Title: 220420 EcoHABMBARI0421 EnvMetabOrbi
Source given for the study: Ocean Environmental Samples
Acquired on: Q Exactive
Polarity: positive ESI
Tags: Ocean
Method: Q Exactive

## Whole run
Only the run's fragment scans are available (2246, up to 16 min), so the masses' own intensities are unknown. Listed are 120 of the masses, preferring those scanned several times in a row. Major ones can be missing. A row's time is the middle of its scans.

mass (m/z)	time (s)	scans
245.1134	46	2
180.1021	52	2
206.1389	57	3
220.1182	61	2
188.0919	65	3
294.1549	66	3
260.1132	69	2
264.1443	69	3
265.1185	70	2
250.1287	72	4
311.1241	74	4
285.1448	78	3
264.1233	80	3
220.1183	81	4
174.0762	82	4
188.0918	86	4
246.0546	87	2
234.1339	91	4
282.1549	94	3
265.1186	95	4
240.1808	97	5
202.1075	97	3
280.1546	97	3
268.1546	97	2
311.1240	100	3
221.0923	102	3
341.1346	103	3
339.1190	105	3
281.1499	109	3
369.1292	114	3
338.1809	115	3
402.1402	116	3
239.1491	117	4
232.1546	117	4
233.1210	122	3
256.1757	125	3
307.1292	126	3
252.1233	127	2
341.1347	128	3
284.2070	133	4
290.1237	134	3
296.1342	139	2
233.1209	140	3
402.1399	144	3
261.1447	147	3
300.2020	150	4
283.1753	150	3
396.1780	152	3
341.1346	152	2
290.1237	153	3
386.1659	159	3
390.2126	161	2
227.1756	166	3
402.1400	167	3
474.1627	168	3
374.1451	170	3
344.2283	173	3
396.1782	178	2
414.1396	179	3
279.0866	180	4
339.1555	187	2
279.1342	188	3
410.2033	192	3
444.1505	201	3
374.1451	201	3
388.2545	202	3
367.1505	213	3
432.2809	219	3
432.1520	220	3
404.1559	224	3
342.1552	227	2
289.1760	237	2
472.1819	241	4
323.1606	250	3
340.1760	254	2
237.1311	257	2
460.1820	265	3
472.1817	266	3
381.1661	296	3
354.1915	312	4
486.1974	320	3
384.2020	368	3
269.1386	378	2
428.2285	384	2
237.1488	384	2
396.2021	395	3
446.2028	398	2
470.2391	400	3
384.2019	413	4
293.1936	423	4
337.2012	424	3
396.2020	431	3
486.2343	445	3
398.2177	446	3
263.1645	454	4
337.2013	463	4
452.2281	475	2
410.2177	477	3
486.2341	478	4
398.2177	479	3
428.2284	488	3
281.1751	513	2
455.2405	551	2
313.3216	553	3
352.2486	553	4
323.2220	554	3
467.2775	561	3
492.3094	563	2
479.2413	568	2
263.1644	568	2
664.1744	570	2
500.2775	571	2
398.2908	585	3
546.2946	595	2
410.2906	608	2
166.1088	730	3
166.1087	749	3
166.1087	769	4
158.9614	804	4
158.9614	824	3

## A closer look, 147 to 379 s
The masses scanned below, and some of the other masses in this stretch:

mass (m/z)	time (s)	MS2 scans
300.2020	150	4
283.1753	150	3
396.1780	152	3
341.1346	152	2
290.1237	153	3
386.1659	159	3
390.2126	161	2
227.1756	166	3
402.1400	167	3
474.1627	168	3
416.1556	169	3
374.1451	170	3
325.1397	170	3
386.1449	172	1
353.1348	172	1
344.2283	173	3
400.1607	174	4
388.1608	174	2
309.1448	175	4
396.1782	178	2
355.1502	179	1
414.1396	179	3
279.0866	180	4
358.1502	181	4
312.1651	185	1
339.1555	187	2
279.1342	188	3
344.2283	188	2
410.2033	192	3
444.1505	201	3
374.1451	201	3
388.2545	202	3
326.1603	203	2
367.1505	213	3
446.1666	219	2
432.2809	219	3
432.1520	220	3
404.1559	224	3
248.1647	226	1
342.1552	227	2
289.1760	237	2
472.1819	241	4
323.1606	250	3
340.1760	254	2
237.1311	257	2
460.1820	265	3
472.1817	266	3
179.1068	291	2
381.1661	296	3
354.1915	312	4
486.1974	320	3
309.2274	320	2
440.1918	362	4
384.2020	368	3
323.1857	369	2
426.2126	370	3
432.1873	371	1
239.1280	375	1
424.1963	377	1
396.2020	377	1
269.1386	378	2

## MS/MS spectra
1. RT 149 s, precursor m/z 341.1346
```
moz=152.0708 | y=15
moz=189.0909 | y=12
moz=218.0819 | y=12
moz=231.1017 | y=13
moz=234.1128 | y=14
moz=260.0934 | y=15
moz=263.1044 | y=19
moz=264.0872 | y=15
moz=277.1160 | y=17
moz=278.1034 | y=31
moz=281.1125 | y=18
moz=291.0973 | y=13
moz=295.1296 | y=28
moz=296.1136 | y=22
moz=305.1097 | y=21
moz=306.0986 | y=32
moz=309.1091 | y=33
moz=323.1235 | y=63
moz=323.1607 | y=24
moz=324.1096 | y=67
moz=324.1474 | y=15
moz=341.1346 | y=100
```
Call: Composition C15H21N2O7+; not identified further.
Annotated peaks:
  152.0708 C8H10NO2+
  189.0909 C12H13O2+
  218.0819 C12H12NO3+
  231.1017 C14H15O3+
  234.1128 C13H16NO3+
  264.0872 C13H14NO5+
  278.1034 C14H16NO5+
  291.0973 C14H15N2O5+
  295.1296 C14H19N2O5+
  296.1136 C14H18NO6+
  309.1091 C14H17N2O6+
  323.1235 C15H19N2O6+
  341.1346 precursor

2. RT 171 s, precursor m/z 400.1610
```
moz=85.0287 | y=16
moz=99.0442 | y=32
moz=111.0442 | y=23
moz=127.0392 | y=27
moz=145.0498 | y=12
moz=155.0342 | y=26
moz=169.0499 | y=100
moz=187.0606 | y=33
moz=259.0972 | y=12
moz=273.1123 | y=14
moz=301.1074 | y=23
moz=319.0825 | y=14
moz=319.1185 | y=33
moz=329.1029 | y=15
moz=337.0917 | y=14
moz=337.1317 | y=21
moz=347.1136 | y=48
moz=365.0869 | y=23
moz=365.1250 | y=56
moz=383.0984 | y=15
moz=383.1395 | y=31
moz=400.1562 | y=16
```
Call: Ion C18H26NO9+, likely [M+NH4]+ of C18H22O9; structure open.
Annotated peaks:
  85.0287 C4H5O2+
  99.0442 C5H7O2+
  111.0442 C6H7O2+
  127.0392 C6H7O3+
  145.0498 C6H9O4+
  155.0342 C7H7O4+
  169.0499 C8H9O4+
  187.0606 C8H11O5+
  259.0972 C15H15O4+
  273.1123 C16H17O4+
  301.1074 C17H17O5+
  319.0825 C16H15O7+
  319.1185 C17H19O6+
  329.1029 C18H17O6+
  337.0917 C16H17O8+
  347.1136 C18H19O7+
  400.1562 precursor

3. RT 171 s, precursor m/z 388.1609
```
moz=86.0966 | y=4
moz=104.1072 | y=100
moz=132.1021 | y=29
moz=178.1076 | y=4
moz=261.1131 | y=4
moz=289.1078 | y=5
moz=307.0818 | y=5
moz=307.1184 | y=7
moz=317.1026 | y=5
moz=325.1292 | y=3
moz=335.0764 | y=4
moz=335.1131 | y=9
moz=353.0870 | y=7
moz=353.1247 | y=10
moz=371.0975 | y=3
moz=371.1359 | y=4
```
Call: Composition C17H26NO9+; not identified further.
Annotated peaks:
  289.1078 C16H17O5+
  307.0818 C15H15O7+
  307.1184 C16H19O6+
  317.1026 C17H17O6+
  335.1131 C17H19O7+

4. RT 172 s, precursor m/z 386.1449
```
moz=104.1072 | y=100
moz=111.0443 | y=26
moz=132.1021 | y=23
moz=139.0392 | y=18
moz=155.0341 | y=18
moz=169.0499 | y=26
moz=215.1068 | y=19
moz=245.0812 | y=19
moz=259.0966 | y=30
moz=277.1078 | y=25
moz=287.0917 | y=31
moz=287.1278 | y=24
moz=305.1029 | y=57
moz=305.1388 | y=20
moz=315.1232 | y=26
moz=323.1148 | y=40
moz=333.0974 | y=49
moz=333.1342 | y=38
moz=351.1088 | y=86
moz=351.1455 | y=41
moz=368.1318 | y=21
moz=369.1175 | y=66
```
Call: Composition C17H24NO9+; not identified further.
Annotated peaks:
  111.0443 C6H7O2+
  139.0392 C7H7O3+
  155.0341 C7H7O4+
  169.0499 C8H9O4+
  215.1068 C14H15O2+
  245.0812 C14H13O4+
  259.0966 C15H15O4+
  277.1078 C15H17O5+
  287.0917 C16H15O5+
  305.1029 C16H17O6+
  333.0974 C17H17O7+
  351.1088 C17H19O8+
  369.1175 C17H21O9+

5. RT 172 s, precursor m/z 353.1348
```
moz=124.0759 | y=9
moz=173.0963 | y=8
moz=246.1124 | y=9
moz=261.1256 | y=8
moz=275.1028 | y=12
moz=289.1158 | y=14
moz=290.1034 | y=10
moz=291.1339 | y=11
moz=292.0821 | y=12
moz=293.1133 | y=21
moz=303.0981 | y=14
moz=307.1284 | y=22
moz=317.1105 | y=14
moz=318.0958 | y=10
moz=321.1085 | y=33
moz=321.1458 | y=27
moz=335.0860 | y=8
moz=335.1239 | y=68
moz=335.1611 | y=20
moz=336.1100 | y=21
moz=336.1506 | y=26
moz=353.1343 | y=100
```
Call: Ion formula probably C16H21N2O7+.
Annotated peaks:
  124.0759 C7H10NO+
  173.0963 C12H13O+
  246.1124 C14H16NO3+
  275.1028 C14H15N2O4+
  289.1158 C12H19NO7+•
  290.1034 C15H16NO5+
  291.1339 C15H19N2O4+
  292.0821 C14H14NO6+
  293.1133 C14H17N2O5+
  303.0981 C15H15N2O5+
  307.1284 C15H19N2O5+
  321.1085 C15H17N2O6+
  335.1239 C16H19N2O6+
  353.1343 precursor

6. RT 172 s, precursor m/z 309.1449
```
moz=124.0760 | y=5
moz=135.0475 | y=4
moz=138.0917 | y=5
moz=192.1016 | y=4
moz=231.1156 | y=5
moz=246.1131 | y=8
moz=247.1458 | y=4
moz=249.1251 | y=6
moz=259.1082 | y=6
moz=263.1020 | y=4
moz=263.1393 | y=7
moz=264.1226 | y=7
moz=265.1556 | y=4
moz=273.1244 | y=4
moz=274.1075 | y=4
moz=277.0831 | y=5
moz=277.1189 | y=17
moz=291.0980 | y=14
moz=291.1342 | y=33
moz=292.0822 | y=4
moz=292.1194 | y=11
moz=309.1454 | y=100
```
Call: Composition C15H21N2O5+; not identified further.
Annotated peaks:
  124.0760 C7H10NO+
  138.0917 C8H12NO+
  192.1016 C11H14NO2+
  246.1131 C14H16NO3+
  259.1082 C14H15N2O3+
  263.1020 C13H15N2O4+
  263.1393 C14H19N2O3+
  264.1226 C14H18NO4+
  265.1556 C14H21N2O3+
  273.1244 C15H17N2O3+
  274.1075 C15H16NO4+
  277.1189 C14H17N2O4+
  291.1342 C15H19N2O4+
  309.1454 precursor

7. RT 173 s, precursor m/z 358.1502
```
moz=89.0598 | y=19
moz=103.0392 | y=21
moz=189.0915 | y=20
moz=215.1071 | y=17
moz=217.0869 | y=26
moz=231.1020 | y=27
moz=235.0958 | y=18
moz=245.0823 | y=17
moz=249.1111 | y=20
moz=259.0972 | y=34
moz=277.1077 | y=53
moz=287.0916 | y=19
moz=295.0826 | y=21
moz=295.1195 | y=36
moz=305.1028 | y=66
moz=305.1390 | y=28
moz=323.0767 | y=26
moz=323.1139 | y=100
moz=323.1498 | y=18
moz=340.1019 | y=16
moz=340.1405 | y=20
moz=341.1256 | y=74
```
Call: Ion C16H24NO8+, likely [M+NH4]+ of C16H20O8; structure open.
Annotated peaks:
  89.0598 C4H9O2+
  103.0392 C4H7O3+
  189.0915 C12H13O2+
  215.1071 C14H15O2+
  217.0869 C13H13O3+
  231.1020 C14H15O3+
  235.0958 C13H15O4+
  259.0972 C15H15O4+
  277.1077 C15H17O5+
  287.0916 C16H15O5+
  305.1028 C16H17O6+
  323.1139 C16H19O7+

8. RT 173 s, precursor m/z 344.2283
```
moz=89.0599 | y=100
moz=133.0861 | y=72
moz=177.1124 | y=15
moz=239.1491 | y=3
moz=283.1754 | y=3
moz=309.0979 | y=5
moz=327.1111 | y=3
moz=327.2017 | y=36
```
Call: heptaethylene glycol, OCCOCCOCCOCCOCCOCCOCCO; C14H30O8, [M+NH4]+. No standard was run.
Annotated peaks:
  89.0599 C4H9O2+
  133.0861 C6H13O3+
  177.1124 C8H17O4+
  327.2017 C14H31O8+
Ranked candidates for C14H30O8 [M+NH4]+:
  0.95 heptaethylene glycol, OCCOCCOCCOCCOCCOCCOCCO
  0.05 something else

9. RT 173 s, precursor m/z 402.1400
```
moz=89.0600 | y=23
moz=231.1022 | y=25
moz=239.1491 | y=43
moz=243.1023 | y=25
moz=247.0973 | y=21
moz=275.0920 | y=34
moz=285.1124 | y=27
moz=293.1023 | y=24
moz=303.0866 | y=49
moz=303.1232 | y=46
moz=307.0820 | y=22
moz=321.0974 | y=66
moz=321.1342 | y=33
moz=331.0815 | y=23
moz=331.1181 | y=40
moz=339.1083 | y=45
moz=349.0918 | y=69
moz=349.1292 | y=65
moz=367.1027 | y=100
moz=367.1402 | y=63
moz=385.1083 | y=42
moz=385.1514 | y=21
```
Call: Ion C17H24NO10+, likely [M+NH4]+ of C17H20O10; structure open.
Annotated peaks:
  89.0600 C4H9O2+
  231.1022 C14H15O3+
  243.1023 C15H15O3+
  247.0973 C14H15O4+
  275.0920 C15H15O5+
  293.1023 C15H17O6+
  303.0866 C16H15O6+
  307.0820 C15H15O7+
  321.0974 C16H17O7+
  331.0815 C17H15O7+
  339.1083 C16H19O8+
  349.0918 C17H17O8+
  367.1027 C17H19O9+

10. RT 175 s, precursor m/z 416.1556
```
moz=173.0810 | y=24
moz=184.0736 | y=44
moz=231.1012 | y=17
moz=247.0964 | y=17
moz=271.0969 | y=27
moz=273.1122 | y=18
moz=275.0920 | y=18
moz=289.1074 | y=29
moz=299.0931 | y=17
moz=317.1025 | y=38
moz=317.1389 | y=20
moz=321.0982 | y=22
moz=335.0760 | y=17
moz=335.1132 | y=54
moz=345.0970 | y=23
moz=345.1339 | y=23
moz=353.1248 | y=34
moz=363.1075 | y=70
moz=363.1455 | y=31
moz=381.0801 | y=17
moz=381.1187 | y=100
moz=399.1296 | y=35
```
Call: The ion is best explained as C18H26NO10+.
Annotated peaks:
  173.0810 C8H13O4+
  231.1012 C14H15O3+
  247.0964 C14H15O4+
  271.0969 C16H15O4+
  273.1122 C16H17O4+
  275.0920 C15H15O5+
  289.1074 C16H17O5+
  317.1025 C17H17O6+
  321.0982 C16H17O7+
  335.0760 C16H15O8+
  335.1132 C17H19O7+
  345.0970 C18H17O7+
  363.1075 C18H19O8+
  381.1187 C18H21O9+
  399.1296 C18H23O10+

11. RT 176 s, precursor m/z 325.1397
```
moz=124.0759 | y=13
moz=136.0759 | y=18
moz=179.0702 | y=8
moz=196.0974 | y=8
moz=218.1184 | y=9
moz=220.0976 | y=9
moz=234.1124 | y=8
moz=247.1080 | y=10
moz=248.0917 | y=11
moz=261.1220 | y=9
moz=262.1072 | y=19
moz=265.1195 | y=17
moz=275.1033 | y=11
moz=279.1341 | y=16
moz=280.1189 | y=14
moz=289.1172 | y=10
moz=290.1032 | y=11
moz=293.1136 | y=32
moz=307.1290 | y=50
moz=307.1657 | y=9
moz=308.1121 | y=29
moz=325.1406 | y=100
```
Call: Composition C15H21N2O6+; not identified further.
Annotated peaks:
  124.0759 C7H10NO+
  136.0759 C8H10NO+
  179.0702 C10H11O3+
  196.0974 C10H14NO3+
  218.1184 C13H16NO2+
  220.0976 C12H14NO3+
  234.1124 C13H16NO3+
  247.1080 C13H15N2O3+
  248.0917 C13H14NO4+
  262.1072 C14H16NO4+
  265.1195 C13H17N2O4+
  275.1033 C14H15N2O4+
  279.1341 C14H19N2O4+
  280.1189 C14H18NO5+
  290.1032 C15H16NO5+
  293.1136 C14H17N2O5+
  307.1290 C15H19N2O5+
  325.1406 precursor

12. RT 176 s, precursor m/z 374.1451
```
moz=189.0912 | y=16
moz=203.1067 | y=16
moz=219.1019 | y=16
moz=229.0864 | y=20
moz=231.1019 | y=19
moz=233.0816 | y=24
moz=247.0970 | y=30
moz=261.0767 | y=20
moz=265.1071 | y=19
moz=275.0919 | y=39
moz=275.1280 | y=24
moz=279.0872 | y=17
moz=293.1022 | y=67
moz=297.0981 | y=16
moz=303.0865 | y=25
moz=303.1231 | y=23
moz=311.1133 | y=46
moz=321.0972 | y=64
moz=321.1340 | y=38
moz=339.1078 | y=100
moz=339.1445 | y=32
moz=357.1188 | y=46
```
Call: Ion C16H24NO9+, likely [M+NH4]+ of C16H20O9; structure open.
Annotated peaks:
  189.0912 C12H13O2+
  203.1067 C13H15O2+
  219.1019 C13H15O3+
  229.0864 C14H13O3+
  231.1019 C14H15O3+
  233.0816 C13H13O4+
  247.0970 C14H15O4+
  261.0767 C14H13O5+
  265.1071 C14H17O5+
  275.0919 C15H15O5+
  279.0872 C14H15O6+
  293.1022 C15H17O6+
  297.0981 C14H17O7+
  303.0865 C16H15O6+
  311.1133 C15H19O7+
  321.0972 C16H17O7+
  339.1078 C16H19O8+
  357.1188 C16H21O9+

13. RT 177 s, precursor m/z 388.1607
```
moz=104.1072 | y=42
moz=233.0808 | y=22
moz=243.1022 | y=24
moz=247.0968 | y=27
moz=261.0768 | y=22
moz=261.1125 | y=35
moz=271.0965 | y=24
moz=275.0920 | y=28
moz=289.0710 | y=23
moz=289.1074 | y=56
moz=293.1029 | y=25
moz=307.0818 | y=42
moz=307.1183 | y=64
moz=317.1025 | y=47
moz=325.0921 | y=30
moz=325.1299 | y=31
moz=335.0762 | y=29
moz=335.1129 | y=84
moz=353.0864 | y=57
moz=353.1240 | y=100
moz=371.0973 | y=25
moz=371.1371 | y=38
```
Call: Composition C17H26NO9+; not identified further.
Annotated peaks:
  243.1022 C15H15O3+
  247.0968 C14H15O4+
  261.0768 C14H13O5+
  261.1125 C15H17O4+
  271.0965 C16H15O4+
  275.0920 C15H15O5+
  289.0710 C15H13O6+
  289.1074 C16H17O5+
  293.1029 C15H17O6+
  307.0818 C15H15O7+
  307.1183 C16H19O6+
  317.1025 C17H17O6+
  325.0921 C15H17O8+
  335.1129 C17H19O7+
  353.1240 C17H21O8+

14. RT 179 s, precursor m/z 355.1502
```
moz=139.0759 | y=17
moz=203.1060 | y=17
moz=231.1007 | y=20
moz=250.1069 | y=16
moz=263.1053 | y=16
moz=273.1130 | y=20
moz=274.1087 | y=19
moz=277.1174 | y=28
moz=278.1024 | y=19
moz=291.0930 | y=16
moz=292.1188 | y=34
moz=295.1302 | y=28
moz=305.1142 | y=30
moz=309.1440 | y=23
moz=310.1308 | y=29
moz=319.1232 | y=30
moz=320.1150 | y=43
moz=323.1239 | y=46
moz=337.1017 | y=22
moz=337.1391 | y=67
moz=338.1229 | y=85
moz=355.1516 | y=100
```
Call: Ion formula probably C16H23N2O7+. Another ion of the same compound would help confirm this.
Annotated peaks:
  139.0759 C8H11O2+
  203.1060 C13H15O2+
  250.1069 C13H16NO4+
  274.1087 C15H16NO4+
  278.1024 C14H16NO5+
  292.1188 C15H18NO5+
  295.1302 C14H19N2O5+
  305.1142 C15H17N2O5+
  309.1440 C15H21N2O5+
  323.1239 C15H19N2O6+
  337.1391 C16H21N2O6+
  338.1229 C16H20NO7+
  355.1516 precursor

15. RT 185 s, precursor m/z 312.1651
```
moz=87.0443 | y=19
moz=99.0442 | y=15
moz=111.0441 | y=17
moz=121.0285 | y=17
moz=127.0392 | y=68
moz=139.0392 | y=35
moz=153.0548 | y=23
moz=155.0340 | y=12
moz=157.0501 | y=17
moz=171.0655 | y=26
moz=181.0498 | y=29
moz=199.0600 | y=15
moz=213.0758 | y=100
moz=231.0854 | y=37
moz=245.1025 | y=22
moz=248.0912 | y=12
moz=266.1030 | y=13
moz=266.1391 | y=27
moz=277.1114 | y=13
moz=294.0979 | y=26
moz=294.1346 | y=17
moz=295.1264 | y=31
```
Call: Ion C12H26NO8+, likely [M+NH4]+ of C12H22O8; structure open.
Annotated peaks:
  87.0443 C4H7O2+
  99.0442 C5H7O2+
  111.0441 C6H7O2+
  121.0285 C7H5O2+
  127.0392 C6H7O3+
  139.0392 C7H7O3+
  153.0548 C8H9O3+
  155.0340 C7H7O4+
  157.0501 C7H9O4+
  171.0655 C8H11O4+
  181.0498 C9H9O4+
  199.0600 C9H11O5+
  213.0758 C10H13O5+
  245.1025 C11H17O6+

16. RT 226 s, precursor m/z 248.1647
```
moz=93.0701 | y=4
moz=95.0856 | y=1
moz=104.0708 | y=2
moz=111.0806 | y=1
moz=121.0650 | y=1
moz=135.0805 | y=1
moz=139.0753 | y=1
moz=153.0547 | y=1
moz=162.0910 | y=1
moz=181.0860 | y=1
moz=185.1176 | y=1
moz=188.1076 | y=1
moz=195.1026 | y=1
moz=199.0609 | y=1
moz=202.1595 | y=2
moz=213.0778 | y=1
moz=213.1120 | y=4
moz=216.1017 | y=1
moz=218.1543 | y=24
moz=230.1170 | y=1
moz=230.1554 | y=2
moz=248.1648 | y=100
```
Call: Ion C15H22NO2+, likely [M+H]+ of C15H21NO2; structure open.
Annotated peaks:
  93.0701 C7H9+
  95.0856 C7H11+
  104.0708 C4H10NO2+
  111.0806 C7H11O+
  121.0650 C8H9O+
  135.0805 C9H11O+
  139.0753 C8H11O2+
  162.0910 C10H12NO+
  202.1595 C14H20N+
  218.1543 C14H20NO+
  248.1648 precursor

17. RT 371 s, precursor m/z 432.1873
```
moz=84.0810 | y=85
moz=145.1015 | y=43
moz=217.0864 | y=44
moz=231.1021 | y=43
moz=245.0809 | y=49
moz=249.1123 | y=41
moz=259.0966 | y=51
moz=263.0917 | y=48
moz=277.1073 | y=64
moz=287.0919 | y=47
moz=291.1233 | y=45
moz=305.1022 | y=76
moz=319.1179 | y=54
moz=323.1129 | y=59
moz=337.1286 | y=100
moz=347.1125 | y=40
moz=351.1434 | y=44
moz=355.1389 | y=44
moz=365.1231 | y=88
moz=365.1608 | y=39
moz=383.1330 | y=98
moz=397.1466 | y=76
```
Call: Composition C19H30NO10+; not identified further.
Annotated peaks:
  145.1015 C11H13+
  217.0864 C13H13O3+
  231.1021 C14H15O3+
  249.1123 C14H17O4+
  287.0919 C16H15O5+
  291.1233 C16H19O5+
  305.1022 C16H17O6+
  319.1179 C17H19O6+
  323.1129 C16H19O7+
  337.1286 C17H21O7+
  347.1125 C18H19O7+
  351.1434 C18H23O7+
  355.1389 C17H23O8+
  365.1231 C18H21O8+

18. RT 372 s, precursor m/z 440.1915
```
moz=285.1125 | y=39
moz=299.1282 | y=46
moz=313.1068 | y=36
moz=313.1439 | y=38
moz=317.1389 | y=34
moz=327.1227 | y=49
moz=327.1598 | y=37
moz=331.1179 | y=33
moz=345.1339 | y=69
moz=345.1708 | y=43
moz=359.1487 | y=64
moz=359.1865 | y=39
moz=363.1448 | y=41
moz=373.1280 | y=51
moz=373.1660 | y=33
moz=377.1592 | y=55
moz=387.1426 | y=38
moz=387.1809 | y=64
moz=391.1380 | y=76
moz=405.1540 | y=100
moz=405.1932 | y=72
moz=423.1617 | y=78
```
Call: Ion C21H30NO9+, likely [M+NH4]+ of C21H26O9; structure open.
Annotated peaks:
  299.1282 C18H19O4+
  313.1068 C18H17O5+
  313.1439 C19H21O4+
  317.1389 C18H21O5+
  327.1227 C19H19O5+
  327.1598 C20H23O4+
  331.1179 C18H19O6+
  345.1339 C19H21O6+
  345.1708 C20H25O5+
  359.1487 C20H23O6+
  363.1448 C19H23O7+
  373.1280 C20H21O7+
  377.1592 C20H25O7+
  405.1540 C21H25O8+

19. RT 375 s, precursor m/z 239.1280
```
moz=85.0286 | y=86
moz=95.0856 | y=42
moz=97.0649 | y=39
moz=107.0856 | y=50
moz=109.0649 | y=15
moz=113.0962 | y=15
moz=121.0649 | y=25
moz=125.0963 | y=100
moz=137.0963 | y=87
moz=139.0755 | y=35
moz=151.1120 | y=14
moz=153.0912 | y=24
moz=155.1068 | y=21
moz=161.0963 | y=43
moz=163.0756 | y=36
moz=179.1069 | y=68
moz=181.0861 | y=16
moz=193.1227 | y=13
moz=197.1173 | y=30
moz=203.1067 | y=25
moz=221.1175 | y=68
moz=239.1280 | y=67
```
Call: Ion C13H19O4+, likely [M+H]+ of C13H18O4; structure open.
Annotated peaks:
  85.0286 C4H5O2+
  95.0856 C7H11+
  97.0649 C6H9O+
  107.0856 C8H11+
  109.0649 C7H9O+
  113.0962 C7H13O+
  121.0649 C8H9O+
  125.0963 C8H13O+
  137.0963 C9H13O+
  139.0755 C8H11O2+
  151.1120 C10H15O+
  153.0912 C9H13O2+
  155.1068 C9H15O2+
  161.0963 C11H13O+
  163.0756 C10H11O2+
  179.1069 C11H15O2+
  181.0861 C10H13O3+
  193.1227 C12H17O2+
  197.1173 C11H17O3+
  203.1067 C13H15O2+
  221.1175 C13H17O3+
  239.1280 precursor

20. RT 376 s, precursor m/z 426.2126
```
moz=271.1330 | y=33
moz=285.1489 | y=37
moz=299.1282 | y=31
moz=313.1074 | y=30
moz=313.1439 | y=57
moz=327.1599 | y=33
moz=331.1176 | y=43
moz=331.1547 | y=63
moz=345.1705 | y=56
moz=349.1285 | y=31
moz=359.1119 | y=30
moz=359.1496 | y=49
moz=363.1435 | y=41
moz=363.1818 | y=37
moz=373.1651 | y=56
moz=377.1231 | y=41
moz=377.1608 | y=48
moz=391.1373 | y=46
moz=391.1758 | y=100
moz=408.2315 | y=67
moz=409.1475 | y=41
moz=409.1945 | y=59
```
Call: Ion C21H32NO8+, likely [M+NH4]+ of C21H28O8; structure open.
Annotated peaks:
  285.1489 C18H21O3+
  299.1282 C18H19O4+
  313.1074 C18H17O5+
  313.1439 C19H21O4+
  327.1599 C20H23O4+
  331.1176 C18H19O6+
  331.1547 C19H23O5+
  345.1705 C20H25O5+
  349.1285 C18H21O7+
  359.1496 C20H23O6+
  363.1435 C19H23O7+
  363.1818 C20H27O6+
  373.1651 C21H25O6+
  377.1608 C20H25O7+
  391.1758 C21H27O7+

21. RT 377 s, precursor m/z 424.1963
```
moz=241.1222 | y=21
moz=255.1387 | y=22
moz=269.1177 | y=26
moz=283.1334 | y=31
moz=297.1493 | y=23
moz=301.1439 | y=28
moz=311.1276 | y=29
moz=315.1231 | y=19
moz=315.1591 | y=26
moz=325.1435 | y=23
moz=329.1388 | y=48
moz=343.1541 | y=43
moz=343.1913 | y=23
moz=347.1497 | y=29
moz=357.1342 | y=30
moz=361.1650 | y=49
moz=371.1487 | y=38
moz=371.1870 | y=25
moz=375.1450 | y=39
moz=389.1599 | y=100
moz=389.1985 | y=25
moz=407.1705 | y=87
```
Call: Ion C21H30NO8+, likely [M+NH4]+ of C21H26O8; structure open.
Annotated peaks:
  241.1222 C16H17O2+
  255.1387 C17H19O2+
  283.1334 C18H19O3+
  297.1493 C19H21O3+
  301.1439 C18H21O4+
  311.1276 C19H19O4+
  315.1231 C18H19O5+
  315.1591 C19H23O4+
  325.1435 C20H21O4+
  329.1388 C19H21O5+
  343.1541 C20H23O5+
  347.1497 C19H23O6+
  357.1342 C20H21O6+
  361.1650 C20H25O6+
  371.1487 C21H23O6+
  375.1450 C20H23O7+
  389.1599 C21H25O7+
  407.1705 C21H27O8+

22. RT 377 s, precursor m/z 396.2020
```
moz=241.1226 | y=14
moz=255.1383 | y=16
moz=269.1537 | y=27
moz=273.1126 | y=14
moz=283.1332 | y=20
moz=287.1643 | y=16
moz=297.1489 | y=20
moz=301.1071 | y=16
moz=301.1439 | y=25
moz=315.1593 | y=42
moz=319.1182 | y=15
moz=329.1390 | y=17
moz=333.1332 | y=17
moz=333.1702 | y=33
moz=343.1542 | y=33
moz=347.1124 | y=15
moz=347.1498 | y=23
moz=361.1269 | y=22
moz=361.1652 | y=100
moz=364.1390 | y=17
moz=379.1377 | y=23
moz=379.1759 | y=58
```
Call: Ion C20H30NO7+, likely [M+NH4]+ of C20H26O7; structure open.
Annotated peaks:
  255.1383 C17H19O2+
  269.1537 C18H21O2+
  283.1332 C18H19O3+
  287.1643 C18H23O3+
  297.1489 C19H21O3+
  301.1071 C17H17O5+
  301.1439 C18H21O4+
  315.1593 C19H23O4+
  319.1182 C17H19O6+
  329.1390 C19H21O5+
  333.1332 C18H21O6+
  333.1702 C19H25O5+
  343.1542 C20H23O5+
  347.1498 C19H23O6+
  361.1652 C20H25O6+
  379.1759 C20H27O7+

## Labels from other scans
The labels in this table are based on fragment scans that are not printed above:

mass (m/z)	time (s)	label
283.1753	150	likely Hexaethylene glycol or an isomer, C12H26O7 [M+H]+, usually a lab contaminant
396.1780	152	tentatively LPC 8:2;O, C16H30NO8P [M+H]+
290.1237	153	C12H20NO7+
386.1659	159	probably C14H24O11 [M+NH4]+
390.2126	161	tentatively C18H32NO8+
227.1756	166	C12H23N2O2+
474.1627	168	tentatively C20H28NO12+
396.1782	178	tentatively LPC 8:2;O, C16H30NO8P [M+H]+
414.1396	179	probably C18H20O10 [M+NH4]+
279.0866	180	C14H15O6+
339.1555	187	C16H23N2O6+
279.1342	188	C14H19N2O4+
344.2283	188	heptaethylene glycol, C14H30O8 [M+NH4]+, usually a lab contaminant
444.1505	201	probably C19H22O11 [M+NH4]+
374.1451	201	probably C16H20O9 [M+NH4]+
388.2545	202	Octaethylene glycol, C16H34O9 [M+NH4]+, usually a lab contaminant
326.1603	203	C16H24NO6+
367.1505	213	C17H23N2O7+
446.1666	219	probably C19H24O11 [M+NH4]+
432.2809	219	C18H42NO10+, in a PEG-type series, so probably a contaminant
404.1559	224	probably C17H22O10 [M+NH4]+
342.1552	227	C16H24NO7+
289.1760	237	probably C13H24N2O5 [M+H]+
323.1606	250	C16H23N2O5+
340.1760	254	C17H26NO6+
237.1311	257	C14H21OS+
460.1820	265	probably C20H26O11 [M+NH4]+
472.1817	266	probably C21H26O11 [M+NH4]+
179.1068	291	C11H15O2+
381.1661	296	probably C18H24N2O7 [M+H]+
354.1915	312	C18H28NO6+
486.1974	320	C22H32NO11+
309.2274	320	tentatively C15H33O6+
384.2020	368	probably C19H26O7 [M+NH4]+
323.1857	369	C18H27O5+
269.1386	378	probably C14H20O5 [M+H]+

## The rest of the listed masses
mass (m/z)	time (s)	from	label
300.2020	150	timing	probably [M+NH4]+ of the molecule that gives 283.1753 (likely Hexaethylene glycol or an isomer), usually a lab contaminant
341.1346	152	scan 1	C15H21N2O7+
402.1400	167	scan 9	probably C17H20O10 [M+NH4]+
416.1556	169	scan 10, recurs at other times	C18H26NO10+ (perhaps background, or a peak's tail)
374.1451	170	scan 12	probably C16H20O9 [M+NH4]+
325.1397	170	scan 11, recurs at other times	C15H21N2O6+ (perhaps background, or a peak's tail)
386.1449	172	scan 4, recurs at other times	C17H24NO9+ (perhaps background, or a peak's tail)
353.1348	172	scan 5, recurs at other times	tentatively C16H21N2O7+ (perhaps background, or a peak's tail)
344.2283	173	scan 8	heptaethylene glycol, C14H30O8 [M+NH4]+, usually a lab contaminant
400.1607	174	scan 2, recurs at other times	probably C18H22O9 [M+NH4]+ (perhaps background, or a peak's tail)
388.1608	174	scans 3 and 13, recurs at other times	C17H26NO9+ (perhaps background, or a peak's tail)
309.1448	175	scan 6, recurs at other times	C15H21N2O5+ (perhaps background, or a peak's tail)
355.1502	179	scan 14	tentatively C16H23N2O7+
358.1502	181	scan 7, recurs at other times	probably C16H20O8 [M+NH4]+ (perhaps background, or a peak's tail)
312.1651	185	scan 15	probably C12H22O8 [M+NH4]+
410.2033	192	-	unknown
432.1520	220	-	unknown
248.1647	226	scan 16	probably C15H21NO2 [M+H]+
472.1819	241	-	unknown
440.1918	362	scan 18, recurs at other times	probably C21H26O9 [M+NH4]+ (perhaps background, or a peak's tail)
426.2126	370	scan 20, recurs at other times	probably C21H28O8 [M+NH4]+ (perhaps background, or a peak's tail)
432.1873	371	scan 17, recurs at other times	C19H30NO10+ (perhaps background, or a peak's tail)
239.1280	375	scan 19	probably C13H18O4 [M+H]+
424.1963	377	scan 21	probably C21H26O8 [M+NH4]+
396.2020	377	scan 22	probably C20H26O7 [M+NH4]+

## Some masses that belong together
- At 150 s, 2 masses probably come from one molecule, likely Hexaethylene glycol or an isomer (C12H26O7), usually a lab contaminant: 283.1753 [M+H]+ and 300.2020 [M+NH4]+.